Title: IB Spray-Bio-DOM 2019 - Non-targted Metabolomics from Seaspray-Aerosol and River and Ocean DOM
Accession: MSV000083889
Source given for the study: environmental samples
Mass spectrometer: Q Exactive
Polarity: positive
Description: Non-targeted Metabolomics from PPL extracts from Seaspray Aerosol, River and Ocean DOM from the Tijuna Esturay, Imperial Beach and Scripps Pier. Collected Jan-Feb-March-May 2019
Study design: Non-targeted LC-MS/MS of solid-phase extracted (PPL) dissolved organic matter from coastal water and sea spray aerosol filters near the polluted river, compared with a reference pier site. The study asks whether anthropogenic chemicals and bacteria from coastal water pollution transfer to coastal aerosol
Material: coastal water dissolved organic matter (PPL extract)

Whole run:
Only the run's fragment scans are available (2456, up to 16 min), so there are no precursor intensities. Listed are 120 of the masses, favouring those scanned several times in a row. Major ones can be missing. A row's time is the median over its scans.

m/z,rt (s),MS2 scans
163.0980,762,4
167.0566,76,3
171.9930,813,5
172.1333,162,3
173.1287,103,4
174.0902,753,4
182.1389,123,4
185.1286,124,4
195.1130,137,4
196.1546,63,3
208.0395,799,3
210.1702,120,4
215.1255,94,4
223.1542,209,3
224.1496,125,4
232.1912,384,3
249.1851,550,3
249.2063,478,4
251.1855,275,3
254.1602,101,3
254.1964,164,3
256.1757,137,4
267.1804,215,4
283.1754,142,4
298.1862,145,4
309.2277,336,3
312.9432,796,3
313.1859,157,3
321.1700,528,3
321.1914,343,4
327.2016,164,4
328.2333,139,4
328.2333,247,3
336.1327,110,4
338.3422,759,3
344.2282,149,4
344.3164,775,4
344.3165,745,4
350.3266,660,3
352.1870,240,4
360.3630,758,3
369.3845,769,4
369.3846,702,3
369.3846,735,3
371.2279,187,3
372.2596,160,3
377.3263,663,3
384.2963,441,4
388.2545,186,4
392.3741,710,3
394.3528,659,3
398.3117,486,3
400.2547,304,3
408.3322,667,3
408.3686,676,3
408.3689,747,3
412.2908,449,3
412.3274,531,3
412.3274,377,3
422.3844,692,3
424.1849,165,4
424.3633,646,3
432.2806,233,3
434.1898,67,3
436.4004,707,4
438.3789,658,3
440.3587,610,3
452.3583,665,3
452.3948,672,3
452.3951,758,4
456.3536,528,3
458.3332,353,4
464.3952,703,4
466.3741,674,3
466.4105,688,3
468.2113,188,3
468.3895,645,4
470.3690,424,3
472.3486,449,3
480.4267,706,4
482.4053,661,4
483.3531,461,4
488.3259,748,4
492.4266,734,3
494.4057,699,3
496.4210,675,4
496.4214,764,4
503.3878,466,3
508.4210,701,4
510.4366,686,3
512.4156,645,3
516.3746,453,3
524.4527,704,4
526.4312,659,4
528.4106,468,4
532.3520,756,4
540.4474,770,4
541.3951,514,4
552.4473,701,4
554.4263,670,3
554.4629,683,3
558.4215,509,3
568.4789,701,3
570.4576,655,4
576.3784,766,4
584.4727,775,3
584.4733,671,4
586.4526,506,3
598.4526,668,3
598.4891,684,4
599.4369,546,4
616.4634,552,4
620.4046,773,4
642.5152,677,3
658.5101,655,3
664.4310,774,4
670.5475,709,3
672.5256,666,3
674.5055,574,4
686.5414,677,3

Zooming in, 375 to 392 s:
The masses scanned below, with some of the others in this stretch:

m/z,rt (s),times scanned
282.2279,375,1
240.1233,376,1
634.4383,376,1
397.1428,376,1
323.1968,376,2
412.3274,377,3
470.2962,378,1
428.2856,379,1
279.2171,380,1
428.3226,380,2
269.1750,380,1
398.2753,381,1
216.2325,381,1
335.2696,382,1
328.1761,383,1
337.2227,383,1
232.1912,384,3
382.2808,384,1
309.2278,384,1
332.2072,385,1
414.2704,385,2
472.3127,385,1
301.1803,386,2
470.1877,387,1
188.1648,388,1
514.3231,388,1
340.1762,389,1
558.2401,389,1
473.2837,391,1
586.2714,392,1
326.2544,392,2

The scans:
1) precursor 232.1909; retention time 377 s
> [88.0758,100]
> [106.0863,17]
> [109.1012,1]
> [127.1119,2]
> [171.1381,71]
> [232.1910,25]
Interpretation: Likely formula C12H25NO3 ([M+H]+, ion C12H26NO3+). Estimated probability 1.00. Likely class: Fatty Acyls.
Peak assignments: 232.1910 = C12H26NO3+ (precursor); 171.1381 = C10H19O2+ (C2H7NO lost); 106.0863 = C4H12NO2+ (C8H14O lost); 88.0758 = C4H10NO+ (C8H16O2 lost)
Ranked candidates for C12H25NO3 [M+H]+: N,N-bis(2-hydroxyethyl)octanamide, CCCCCCCC(=O)N(CCO)CCO: 41%; 2-(2-hydroxyethylamino)ethyl octanoate, CCCCCCCC(=O)OCCNCCO: 20%; not listed: 39%

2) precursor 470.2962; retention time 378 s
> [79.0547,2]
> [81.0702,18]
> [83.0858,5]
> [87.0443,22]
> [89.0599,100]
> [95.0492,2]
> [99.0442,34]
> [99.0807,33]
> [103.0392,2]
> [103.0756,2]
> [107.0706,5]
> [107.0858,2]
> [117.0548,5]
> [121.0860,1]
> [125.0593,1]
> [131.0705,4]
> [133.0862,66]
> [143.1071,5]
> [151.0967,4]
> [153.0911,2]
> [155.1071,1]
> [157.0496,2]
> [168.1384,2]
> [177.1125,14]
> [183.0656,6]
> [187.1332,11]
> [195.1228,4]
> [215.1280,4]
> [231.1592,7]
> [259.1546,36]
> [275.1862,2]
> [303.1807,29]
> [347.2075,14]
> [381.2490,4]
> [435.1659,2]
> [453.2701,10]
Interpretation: Likely formula C21H40O10 ([M+NH4]+, ion C21H44NO10+). Estimated probability 0.90.
Peak assignments: 453.2701 = C21H41O10+ (NH3 lost); 381.2490 = C18H37O8+ (C3H7NO2 lost); 231.1592 = C12H23O4+; 187.1332 = C10H19O3+; 183.0656 = C9H11O4+; 177.1125 = C8H17O4+; 151.0967 = C6H15O4+; 143.1071 = C8H15O2+; 131.0705 = C6H11O3+; 117.0548 = C5H9O3+; 107.0706 = C4H11O3+; 99.0807 = C6H11O+; 99.0442 = C5H7O2+; 89.0599 = C4H9O2+; 87.0443 = C4H7O2+; 83.0858 = C6H11+; 81.0702 = C6H9+

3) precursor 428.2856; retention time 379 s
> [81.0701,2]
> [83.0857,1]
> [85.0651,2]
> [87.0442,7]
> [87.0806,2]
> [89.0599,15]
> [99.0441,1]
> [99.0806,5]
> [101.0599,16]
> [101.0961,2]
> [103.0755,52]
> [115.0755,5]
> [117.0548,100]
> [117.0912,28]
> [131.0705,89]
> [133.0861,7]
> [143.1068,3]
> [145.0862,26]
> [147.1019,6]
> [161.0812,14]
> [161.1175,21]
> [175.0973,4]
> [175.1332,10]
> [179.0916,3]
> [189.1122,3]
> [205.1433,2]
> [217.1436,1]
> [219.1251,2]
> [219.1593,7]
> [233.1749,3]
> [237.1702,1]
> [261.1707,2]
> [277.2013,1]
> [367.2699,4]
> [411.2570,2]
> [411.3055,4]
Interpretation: Likely formula C19H38O9 ([M+NH4]+, ion C19H42NO9+). Estimated probability 0.85.
Peak assignments: 219.1593 = C11H23O4+; 175.1332 = C9H19O3+; 175.0973 = C8H15O4+; 161.1175 = C8H17O3+; 161.0812 = C7H13O4+; 147.1019 = C7H15O3+; 145.0862 = C7H13O3+; 131.0705 = C6H11O3+; 117.0912 = C6H13O2+; 117.0548 = C5H9O3+; 115.0755 = C6H11O2+; 103.0755 = C5H11O2+; 101.0599 = C5H9O2+; 99.0806 = C6H11O+; 89.0599 = C4H9O2+; 87.0442 = C4H7O2+
Ranked candidates for C19H38O9 [M+NH4]+: COC(=O)CCOCCOCCOCCOCCOCCOCCOC(C)C: 18%; CCOCCOCCOCCOCCOCCOCCOCCC(=O)OCC: 14%; not listed: 68%

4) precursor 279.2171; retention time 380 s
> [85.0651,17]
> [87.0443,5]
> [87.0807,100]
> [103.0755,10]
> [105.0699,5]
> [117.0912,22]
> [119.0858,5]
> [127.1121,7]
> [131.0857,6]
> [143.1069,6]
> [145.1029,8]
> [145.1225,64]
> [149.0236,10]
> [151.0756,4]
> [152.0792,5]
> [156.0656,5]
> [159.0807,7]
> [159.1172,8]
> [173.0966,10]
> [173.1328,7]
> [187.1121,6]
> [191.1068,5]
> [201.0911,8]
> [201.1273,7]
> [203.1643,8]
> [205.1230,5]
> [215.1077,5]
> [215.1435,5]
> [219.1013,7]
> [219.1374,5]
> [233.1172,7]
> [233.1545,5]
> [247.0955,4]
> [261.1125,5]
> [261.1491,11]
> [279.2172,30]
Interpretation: [M+H]+ of C14H30O5; a weak lead is CCOCC(C)OCC(C)OCC(C)OCC(C)O or something close to it. Estimated probability 0.50. Likely class: Organooxygen compounds.
Peak assignments: 279.2172 = C14H31O5+ (precursor); 203.1643 = C11H23O3+ (C3H8O2 lost); 145.1225 = C8H17O2+ (C6H14O3 lost); 143.1069 = C8H15O2+; 131.0857 = C10H11+; 127.1121 = C8H15O+; 119.0858 = C9H11+; 117.0912 = C6H13O2+ (C8H18O3 lost); 105.0699 = C8H9+; 103.0755 = C5H11O2+ (C9H20O3 lost); 87.0807 = C5H11O+ (C9H20O4 lost); 87.0443 = C4H7O2+; 85.0651 = C5H9O+
Ranked candidates for C14H30O5 [M+H]+: CCOCC(C)OCC(C)OCC(C)OCC(C)O: 37%; 2-[2-[2-(2-ethoxypropoxy)propoxy]propoxy]propan-1-ol, CCOC(C)COC(C)COC(C)COC(C)CO: 11%; not listed: 52%

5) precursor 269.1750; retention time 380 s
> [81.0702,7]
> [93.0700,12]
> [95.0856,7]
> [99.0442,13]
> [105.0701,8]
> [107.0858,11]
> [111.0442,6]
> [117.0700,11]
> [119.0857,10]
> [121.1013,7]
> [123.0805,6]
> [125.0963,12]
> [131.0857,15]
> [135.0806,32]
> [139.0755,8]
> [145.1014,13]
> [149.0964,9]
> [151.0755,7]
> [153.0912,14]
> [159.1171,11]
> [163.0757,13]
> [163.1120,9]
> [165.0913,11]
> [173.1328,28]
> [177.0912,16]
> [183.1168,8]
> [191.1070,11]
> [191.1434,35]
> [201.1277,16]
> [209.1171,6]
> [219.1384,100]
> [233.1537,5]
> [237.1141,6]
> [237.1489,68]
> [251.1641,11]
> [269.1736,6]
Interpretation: Level 3: related to the [M+H-H2O]+ ion of artemisinin, CC1CCC2C(C)C(=O)OC3OC4(C)CCC1C32OO4, with +H4 (+4.0313 Da). That gives C15H25O4+. The formula is firmer than the structure.
Peak assignments: 269.1736 = C15H25O4+ (precursor); 251.1641 = C15H23O3+ (H2O lost); 237.1489 = C14H21O3+ (CH4O lost); 233.1537 = C15H21O2+ (2 H2O lost); 219.1384 = C14H19O2+; 201.1277 = C14H17O+; 191.1434 = C13H19O+ (C2H6O3 lost); 191.1070 = C12H15O2+; 183.1168 = C14H15+; 173.1328 = C13H17+; 165.0913 = C10H13O2+ (C5H12O2 lost); 163.1120 = C11H15O+ (C4H10O3 lost); 159.1171 = C12H15+; 151.0755 = C9H11O2+ (C6H14O2 lost); 149.0964 = C10H13O+ (C5H12O3 lost); 145.1014 = C11H13+; 135.0806 = C9H11O+ (C6H14O3 lost); 131.0857 = C10H11+; 125.0963 = C8H13O+ (C7H12O3 lost); 123.0805 = C8H11O+ (C7H14O3 lost); 121.1013 = C9H13+ (C6H12O4 lost); 119.0857 = C9H11+ (C6H14O4 lost); 107.0858 = C8H11+ (C7H14O4 lost); 105.0701 = C8H9+ (C7H16O4 lost); 99.0442 = C5H7O2+ (C10H18O2 lost); 95.0856 = C7H11+ (C8H14O4 lost); 93.0700 = C7H9+ (C8H16O4 lost); 81.0702 = C6H9+ (C9H16O4 lost)

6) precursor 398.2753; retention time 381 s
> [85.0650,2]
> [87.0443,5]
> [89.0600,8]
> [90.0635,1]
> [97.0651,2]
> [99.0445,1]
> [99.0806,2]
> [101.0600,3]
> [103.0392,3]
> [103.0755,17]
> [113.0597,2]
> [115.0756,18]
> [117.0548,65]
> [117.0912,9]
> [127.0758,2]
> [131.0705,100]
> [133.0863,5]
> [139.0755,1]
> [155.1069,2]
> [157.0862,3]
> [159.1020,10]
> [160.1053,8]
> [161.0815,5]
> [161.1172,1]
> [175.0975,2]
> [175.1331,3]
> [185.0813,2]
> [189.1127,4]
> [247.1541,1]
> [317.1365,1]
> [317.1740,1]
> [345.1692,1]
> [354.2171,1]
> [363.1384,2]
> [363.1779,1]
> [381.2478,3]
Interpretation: Likely formula C18H36O8 ([M+NH4]+, ion C18H40NO8+). Estimated probability 0.96.
Peak assignments: 161.0815 = C7H13O4+; 159.1020 = C8H15O3+; 131.0705 = C6H11O3+; 117.0912 = C6H13O2+; 117.0548 = C5H9O3+; 115.0756 = C6H11O2+; 103.0755 = C5H11O2+; 89.0600 = C4H9O2+; 87.0443 = C4H7O2+

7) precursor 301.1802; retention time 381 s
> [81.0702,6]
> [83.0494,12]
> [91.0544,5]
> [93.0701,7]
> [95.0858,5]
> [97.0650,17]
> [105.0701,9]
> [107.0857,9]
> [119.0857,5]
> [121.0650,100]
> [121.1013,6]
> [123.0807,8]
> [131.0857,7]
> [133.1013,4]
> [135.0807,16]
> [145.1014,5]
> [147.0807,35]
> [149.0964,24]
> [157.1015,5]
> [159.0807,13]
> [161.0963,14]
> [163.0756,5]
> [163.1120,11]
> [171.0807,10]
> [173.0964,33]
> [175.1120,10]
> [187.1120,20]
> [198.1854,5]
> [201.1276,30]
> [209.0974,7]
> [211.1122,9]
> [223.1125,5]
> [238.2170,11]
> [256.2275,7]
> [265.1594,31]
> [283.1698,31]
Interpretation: Likely formula C19H24O3 ([M+H]+, ion C19H25O3+). Estimated probability 0.96. Likely class: Steroids and steroid derivatives.
Peak assignments: 283.1698 = C19H23O2+ (H2O lost); 265.1594 = C19H21O+ (2 H2O lost); 223.1125 = C16H15O+; 211.1122 = C15H15O+ (C4H10O2 lost); 201.1276 = C14H17O+ (C5H8O2 lost); 187.1120 = C13H15O+ (C6H10O2 lost); 175.1120 = C12H15O+ (C7H10O2 lost); 173.0964 = C12H13O+ (C7H12O2 lost); 171.0807 = C12H11O+ (C7H14O2 lost); 163.1120 = C11H15O+ (C8H10O2 lost); 163.0756 = C10H11O2+ (C9H14O lost); 161.0963 = C11H13O+ (C8H12O2 lost); 159.0807 = C11H11O+ (C8H14O2 lost); 157.1015 = C12H13+ (C7H12O3 lost); 149.0964 = C10H13O+ (C9H12O2 lost); 147.0807 = C10H11O+ (C9H14O2 lost); 145.1014 = C11H13+ (C8H12O3 lost); 135.0807 = C9H11O+ (C10H14O2 lost); 131.0857 = C10H11+ (C9H14O3 lost); 123.0807 = C8H11O+ (C11H14O2 lost); 121.1013 = C9H13+ (C10H12O3 lost); 121.0650 = C8H9O+ (C11H16O2 lost); 119.0857 = C9H11+ (C10H14O3 lost); 107.0857 = C8H11+ (C11H14O3 lost); 105.0701 = C8H9+ (C11H16O3 lost); 97.0650 = C6H9O+; 95.0858 = C7H11+; 93.0701 = C7H9+; 91.0544 = C7H7+; 83.0494 = C5H7O+; 81.0702 = C6H9+
Ranked candidates for C19H24O3 [M+H]+: CC12C=CC(=O)C=C1CCC1C2C(O)CC2(C)C(=O)CCC12: 14%; CC12C=CC(=O)CC1=CC(O)C1C2CCC2(C)C(=O)CCC12: 4%; CC12C=CC(=O)C=C1CCC1C2CC(O)C2(C)C(=O)CCC12: 3%; 14-Hydroxyandrosta-1,4-diene-3,17-dione, CC12C=CC(=O)C=C1CCC1C2CCC2(C)C(=O)CCC12O: 3%; not listed: 76%

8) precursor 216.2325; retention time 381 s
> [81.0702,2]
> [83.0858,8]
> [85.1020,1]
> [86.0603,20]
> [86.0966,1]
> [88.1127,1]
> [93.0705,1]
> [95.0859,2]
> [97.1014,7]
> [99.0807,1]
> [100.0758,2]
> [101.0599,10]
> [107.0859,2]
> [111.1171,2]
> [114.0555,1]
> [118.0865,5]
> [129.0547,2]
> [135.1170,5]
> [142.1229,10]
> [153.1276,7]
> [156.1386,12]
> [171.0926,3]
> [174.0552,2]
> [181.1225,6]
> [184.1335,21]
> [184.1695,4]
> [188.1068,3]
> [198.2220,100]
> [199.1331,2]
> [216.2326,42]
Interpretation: Likely formula C13H29NO ([M+H]+, ion C13H30NO+). Estimated probability 0.80.
Peak assignments: 216.2326 = C13H30NO+ (precursor); 198.2220 = C13H28N+ (H2O lost); 97.1014 = C7H13+; 83.0858 = C6H11+

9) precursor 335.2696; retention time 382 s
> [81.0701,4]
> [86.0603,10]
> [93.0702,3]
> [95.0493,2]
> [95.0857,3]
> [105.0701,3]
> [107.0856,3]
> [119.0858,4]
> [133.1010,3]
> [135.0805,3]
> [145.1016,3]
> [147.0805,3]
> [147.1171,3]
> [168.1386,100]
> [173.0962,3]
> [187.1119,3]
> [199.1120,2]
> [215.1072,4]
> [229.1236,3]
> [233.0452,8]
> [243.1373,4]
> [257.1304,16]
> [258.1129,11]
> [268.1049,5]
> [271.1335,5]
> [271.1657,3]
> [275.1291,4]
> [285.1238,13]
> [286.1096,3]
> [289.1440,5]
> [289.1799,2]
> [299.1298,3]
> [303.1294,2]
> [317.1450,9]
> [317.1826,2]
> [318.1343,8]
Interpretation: Best ion formula, uncertain: C20H35N2O2+. Estimated probability 0.84.
Peak assignments: 168.1386 = C10H18NO+ (C10H17NO lost); 86.0603 = C4H8NO+; 81.0701 = C6H9+

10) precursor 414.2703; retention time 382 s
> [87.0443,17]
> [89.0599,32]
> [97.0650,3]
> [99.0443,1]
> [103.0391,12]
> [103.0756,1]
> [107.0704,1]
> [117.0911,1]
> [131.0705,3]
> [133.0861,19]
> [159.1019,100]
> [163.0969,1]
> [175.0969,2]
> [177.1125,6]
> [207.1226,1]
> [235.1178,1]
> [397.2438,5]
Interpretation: Likely formula C18H36O9 ([M+NH4]+, ion C18H40NO9+). Estimated probability 0.99.
Peak assignments: 397.2438 = C18H37O9+ (NH3 lost); 177.1125 = C8H17O4+; 159.1019 = C8H15O3+; 103.0391 = C4H7O3+; 89.0599 = C4H9O2+; 87.0443 = C4H7O2+
Ranked candidates for C18H36O9 [M+NH4]+: CCCCOC(=O)COCCOCCOCCOCCOCCOCCO: 34%; C=COCCOCCOCCOCCOCCOCCOCCOCCO: 4%; not listed: 62%

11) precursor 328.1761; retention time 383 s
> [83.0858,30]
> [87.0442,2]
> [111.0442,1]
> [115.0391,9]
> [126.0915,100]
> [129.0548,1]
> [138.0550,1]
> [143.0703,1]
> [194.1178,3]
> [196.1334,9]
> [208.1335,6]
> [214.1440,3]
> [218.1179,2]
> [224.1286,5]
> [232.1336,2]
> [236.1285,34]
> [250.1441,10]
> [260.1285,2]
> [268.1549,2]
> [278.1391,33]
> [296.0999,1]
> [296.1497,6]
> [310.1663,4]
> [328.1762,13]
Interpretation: Ion formula C16H26NO6+; adduct and structure open. Estimated probability 0.96.
Peak assignments: 328.1762 = C16H26NO6+ (precursor); 296.1497 = C15H22NO5+ (CH4O lost); 278.1391 = C15H20NO4+; 250.1441 = C14H20NO3+ (C2H6O3 lost); 236.1285 = C13H18NO3+ (C3H8O3 lost); 224.1286 = C12H18NO3+ (C4H8O3 lost); 208.1335 = C12H18NO2+ (C4H8O4 lost); 196.1334 = C11H18NO2+ (C5H8O4 lost); 126.0915 = C7H12NO+; 115.0391 = C5H7O3+; 83.0858 = C6H11+

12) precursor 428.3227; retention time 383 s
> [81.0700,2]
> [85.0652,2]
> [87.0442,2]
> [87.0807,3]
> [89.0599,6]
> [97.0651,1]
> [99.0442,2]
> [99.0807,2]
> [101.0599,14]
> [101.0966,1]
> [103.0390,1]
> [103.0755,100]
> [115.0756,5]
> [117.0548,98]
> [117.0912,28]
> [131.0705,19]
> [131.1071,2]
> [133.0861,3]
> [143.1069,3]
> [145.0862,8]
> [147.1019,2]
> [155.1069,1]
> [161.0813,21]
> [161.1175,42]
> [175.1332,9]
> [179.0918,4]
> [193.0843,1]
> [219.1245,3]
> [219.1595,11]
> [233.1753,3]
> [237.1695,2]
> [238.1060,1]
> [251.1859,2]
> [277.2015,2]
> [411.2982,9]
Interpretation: Likely formula C20H42O8 ([M+NH4]+, ion C20H46NO8+). Estimated probability 0.82.
Peak assignments: 219.1595 = C11H23O4+; 175.1332 = C9H19O3+; 161.1175 = C8H17O3+; 161.0813 = C7H13O4+; 145.0862 = C7H13O3+; 131.0705 = C6H11O3+; 117.0912 = C6H13O2+; 117.0548 = C5H9O3+; 115.0756 = C6H11O2+; 103.0755 = C5H11O2+; 101.0599 = C5H9O2+; 89.0599 = C4H9O2+

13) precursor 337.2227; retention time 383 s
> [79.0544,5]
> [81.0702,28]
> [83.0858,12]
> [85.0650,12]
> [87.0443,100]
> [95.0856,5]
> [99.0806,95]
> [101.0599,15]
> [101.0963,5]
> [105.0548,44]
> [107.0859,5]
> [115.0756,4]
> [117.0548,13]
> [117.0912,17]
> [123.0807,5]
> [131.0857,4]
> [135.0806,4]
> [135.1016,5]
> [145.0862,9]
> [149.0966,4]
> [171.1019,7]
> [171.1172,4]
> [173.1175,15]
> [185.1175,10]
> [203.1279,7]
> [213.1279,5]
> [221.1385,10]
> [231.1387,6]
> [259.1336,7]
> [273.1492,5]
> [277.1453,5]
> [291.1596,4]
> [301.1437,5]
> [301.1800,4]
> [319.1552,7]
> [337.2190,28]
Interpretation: Likely formula C16H32O7 ([M+H]+, ion C16H33O7+). Estimated probability 0.71.
Peak assignments: 337.2190 = C16H33O7+ (precursor); 221.1385 = C10H21O5+ (C6H12O2 lost); 203.1279 = C10H19O4+ (C6H14O3 lost); 185.1175 = C10H17O3+; 173.1175 = C9H17O3+ (C7H16O4 lost); 171.1019 = C9H15O3+; 149.0966 = C10H13O+; 145.0862 = C7H13O3+ (C9H20O4 lost); 135.1016 = C6H15O3+; 135.0806 = C9H11O+; 123.0807 = C8H11O+; 117.0912 = C6H13O2+; 117.0548 = C5H9O3+; 115.0756 = C6H11O2+; 107.0859 = C8H11+; 105.0548 = C4H9O3+; 101.0963 = C6H13O+; 101.0599 = C5H9O2+; 99.0806 = C6H11O+; 95.0856 = C7H11+; 87.0443 = C4H7O2+; 85.0650 = C5H9O+; 83.0858 = C6H11+; 81.0702 = C6H9+; 79.0544 = C6H7+

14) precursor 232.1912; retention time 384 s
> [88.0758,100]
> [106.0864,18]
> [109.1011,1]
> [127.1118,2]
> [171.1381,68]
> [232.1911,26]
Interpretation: Likely formula C12H25NO3 ([M+H]+, ion C12H26NO3+). Estimated probability 1.00. Likely class: Fatty Acyls.
Peak assignments: 232.1911 = C12H26NO3+ (precursor); 171.1381 = C10H19O2+ (C2H7NO lost); 106.0864 = C4H12NO2+ (C8H14O lost); 88.0758 = C4H10NO+ (C8H16O2 lost)
Ranked candidates for C12H25NO3 [M+H]+: N,N-bis(2-hydroxyethyl)octanamide, CCCCCCCC(=O)N(CCO)CCO: 41%; 2-(2-hydroxyethylamino)ethyl octanoate, CCCCCCCC(=O)OCCNCCO: 20%; not listed: 39%

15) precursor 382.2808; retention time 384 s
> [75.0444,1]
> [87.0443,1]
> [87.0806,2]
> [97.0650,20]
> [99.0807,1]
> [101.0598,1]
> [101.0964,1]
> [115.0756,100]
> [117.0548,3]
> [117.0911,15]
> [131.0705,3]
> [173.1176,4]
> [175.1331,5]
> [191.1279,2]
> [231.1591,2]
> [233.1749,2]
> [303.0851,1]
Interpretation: Likely formula C18H36O7 ([M+NH4]+, ion C18H40NO7+). Estimated probability 0.99. Likely class: Organooxygen compounds.
Peak assignments: 175.1331 = C9H19O3+; 173.1176 = C9H17O3+; 117.0911 = C6H13O2+; 115.0756 = C6H11O2+; 97.0650 = C6H9O+
Ranked candidates for C18H36O7 [M+NH4]+: CC(O)COC(C)COC(C)COC(C)COC(C)COCC1CO1 (in silico): 7%; CC(O)COC(C)COCC(C)OCC(C)OCC1COC(C)(C)O1: 4%; CC(=O)COCC(C)OCC(C)OCC(C)OCC(C)OCC(C)O (in silico): 3%; not listed: 86%

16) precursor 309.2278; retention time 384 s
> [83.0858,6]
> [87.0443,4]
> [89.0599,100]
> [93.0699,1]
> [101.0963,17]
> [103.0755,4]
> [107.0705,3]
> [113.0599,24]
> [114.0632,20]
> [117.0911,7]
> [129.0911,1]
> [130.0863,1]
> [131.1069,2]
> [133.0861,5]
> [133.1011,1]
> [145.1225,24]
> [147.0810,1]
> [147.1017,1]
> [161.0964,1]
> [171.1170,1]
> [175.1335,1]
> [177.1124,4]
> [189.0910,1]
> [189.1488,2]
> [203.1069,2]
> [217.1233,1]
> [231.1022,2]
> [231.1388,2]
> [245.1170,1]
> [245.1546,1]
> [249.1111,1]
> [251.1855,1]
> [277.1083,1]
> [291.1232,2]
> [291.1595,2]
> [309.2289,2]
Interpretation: Likely formula C15H32O6 ([M+H]+, ion C15H33O6+). Estimated probability 0.97. Likely class: Organooxygen compounds.
Peak assignments: 309.2289 = C15H33O6+ (precursor); 177.1124 = C8H17O4+ (C7H16O2 lost); 145.1225 = C8H17O2+ (C7H16O4 lost); 117.0911 = C6H13O2+ (C9H20O4 lost); 113.0599 = C6H9O2+; 101.0963 = C6H13O+; 89.0599 = C4H9O2+; 87.0443 = C4H7O2+; 83.0858 = C6H11+
Ranked candidates for C15H32O6 [M+H]+: CCCCOCCOCCOCCOCCOCCCO (in silico): 9%; CCCCOCCOCCOCCOCCOCC(C)O (in silico): 6%; not listed: 85%

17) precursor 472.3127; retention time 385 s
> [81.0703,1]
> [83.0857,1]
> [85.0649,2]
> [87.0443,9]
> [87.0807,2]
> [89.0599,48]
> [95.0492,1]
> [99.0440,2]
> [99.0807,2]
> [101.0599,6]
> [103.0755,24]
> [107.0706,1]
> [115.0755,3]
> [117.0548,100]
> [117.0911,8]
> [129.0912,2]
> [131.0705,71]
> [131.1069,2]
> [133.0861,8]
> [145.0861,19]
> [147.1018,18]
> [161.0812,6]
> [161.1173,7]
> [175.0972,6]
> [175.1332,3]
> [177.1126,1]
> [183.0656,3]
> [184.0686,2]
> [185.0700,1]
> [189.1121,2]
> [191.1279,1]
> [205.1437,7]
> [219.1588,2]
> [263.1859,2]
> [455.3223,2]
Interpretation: Likely formula C21H42O10 ([M+NH4]+, ion C21H46NO10+). Estimated probability 0.99. Likely class: Carboxylic acids and derivatives.
Peak assignments: 205.1437 = C10H21O4+; 175.0972 = C8H15O4+; 161.1173 = C8H17O3+; 161.0812 = C7H13O4+; 147.1018 = C7H15O3+; 145.0861 = C7H13O3+; 131.0705 = C6H11O3+; 117.0911 = C6H13O2+; 117.0548 = C5H9O3+; 103.0755 = C5H11O2+; 101.0599 = C5H9O2+; 89.0599 = C4H9O2+; 87.0443 = C4H7O2+
Ranked candidates for C21H42O10 [M+NH4]+: COC(=O)CCOCCOCCOCCOCCOCCOCCOCCOC(C)C: 25%; CCOCCOCCOCCOCCOCCOCCOCCOCCC(=O)OCC: 12%; CCCOCCOCCOCCOCCOCCOCCOCCOCCC(=O)OC: 3%; not listed: 60%

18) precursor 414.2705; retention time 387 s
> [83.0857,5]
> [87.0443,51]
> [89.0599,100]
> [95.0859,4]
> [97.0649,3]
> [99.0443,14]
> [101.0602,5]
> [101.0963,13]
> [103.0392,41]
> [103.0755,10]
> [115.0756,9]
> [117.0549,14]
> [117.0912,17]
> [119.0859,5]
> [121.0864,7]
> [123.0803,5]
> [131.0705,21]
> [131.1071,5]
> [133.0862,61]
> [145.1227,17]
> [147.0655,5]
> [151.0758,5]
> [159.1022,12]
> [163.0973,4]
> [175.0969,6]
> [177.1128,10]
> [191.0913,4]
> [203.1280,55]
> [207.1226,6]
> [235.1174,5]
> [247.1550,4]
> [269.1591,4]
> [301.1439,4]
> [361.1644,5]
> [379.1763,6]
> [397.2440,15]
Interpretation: Likely formula C18H36O9 ([M+NH4]+, ion C18H40NO9+). Estimated probability 0.99.
Peak assignments: 397.2440 = C18H37O9+ (NH3 lost); 207.1226 = C9H19O5+; 203.1280 = C10H19O4+; 191.0913 = C8H15O5+; 177.1128 = C8H17O4+; 175.0969 = C8H15O4+; 159.1022 = C8H15O3+; 151.0758 = C9H11O2+; 147.0655 = C6H11O4+; 145.1227 = C8H17O2+; 131.1071 = C7H15O2+; 131.0705 = C6H11O3+; 123.0803 = C8H11O+; 121.0864 = C5H13O3+; 119.0859 = C9H11+; 117.0912 = C6H13O2+; 117.0549 = C5H9O3+; 115.0756 = C6H11O2+; 103.0755 = C5H11O2+; 103.0392 = C4H7O3+; 101.0963 = C6H13O+; 101.0602 = C5H9O2+; 99.0443 = C5H7O2+; 89.0599 = C4H9O2+; 87.0443 = C4H7O2+; 83.0857 = C6H11+

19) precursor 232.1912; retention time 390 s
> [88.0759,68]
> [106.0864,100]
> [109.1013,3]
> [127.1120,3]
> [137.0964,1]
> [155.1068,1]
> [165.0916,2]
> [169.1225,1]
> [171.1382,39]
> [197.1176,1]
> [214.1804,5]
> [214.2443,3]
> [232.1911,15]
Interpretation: [M+H]+ of C12H25NO3, probably N,N-bis(2-hydroxyethyl)octanamide, CCCCCCCC(=O)N(CCO)CCO. Estimated probability 0.78. Likely class: Fatty Acyls.
Peak assignments: 232.1911 = C12H26NO3+ (precursor); 214.1804 = C12H24NO2+ (H2O lost); 171.1382 = C10H19O2+ (C2H7NO lost); 106.0864 = C4H12NO2+ (piece *N(CCO)CCO); 88.0759 = C4H10NO+ (C8H16O2 lost)
Ranked candidates for C12H25NO3 [M+H]+: N,N-bis(2-hydroxyethyl)octanamide, CCCCCCCC(=O)N(CCO)CCO: 78%; not listed: 22%

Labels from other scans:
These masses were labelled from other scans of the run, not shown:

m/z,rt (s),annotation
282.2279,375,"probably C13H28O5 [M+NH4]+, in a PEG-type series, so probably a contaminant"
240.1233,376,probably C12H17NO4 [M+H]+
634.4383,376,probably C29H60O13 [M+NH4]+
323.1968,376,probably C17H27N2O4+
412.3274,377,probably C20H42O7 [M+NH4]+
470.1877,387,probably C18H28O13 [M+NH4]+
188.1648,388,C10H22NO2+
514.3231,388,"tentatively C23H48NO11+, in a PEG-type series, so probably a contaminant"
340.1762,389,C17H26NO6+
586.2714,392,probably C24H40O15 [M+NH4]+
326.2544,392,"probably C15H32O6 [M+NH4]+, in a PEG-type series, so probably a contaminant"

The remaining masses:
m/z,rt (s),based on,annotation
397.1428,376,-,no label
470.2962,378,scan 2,"probably C21H40O10 [M+NH4]+, in a PEG-type series, so probably a contaminant"
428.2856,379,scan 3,"probably C19H38O9 [M+NH4]+, in a PEG-type series, so probably a contaminant"
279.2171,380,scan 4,"tentatively CCOCC(C)OCC(C)OCC(C)OCC(C)O or an isomer, C14H30O5 [M+H]+, usually a lab contaminant"
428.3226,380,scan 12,probably C20H42O8 [M+NH4]+
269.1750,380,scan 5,C15H25O4+
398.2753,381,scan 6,probably C18H36O8 [M+NH4]+
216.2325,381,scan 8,probably C13H29NO [M+H]+
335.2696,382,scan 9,tentatively C20H35N2O2+
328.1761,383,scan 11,C16H26NO6+
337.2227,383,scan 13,probably C16H32O7 [M+H]+
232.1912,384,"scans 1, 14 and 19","likely N,N-bis(2-hydroxyethyl)octanamide, C12H25NO3 [M+H]+, usually a lab contaminant"
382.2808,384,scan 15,probably C18H36O7 [M+NH4]+
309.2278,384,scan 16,probably C15H32O6 [M+H]+
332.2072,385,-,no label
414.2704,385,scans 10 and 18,"probably C18H36O9 [M+NH4]+, in a PEG-type series, so probably a contaminant"
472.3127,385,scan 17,"probably C21H42O10 [M+NH4]+, in a PEG-type series, so probably a contaminant"
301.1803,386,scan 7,probably C19H24O3 [M+H]+
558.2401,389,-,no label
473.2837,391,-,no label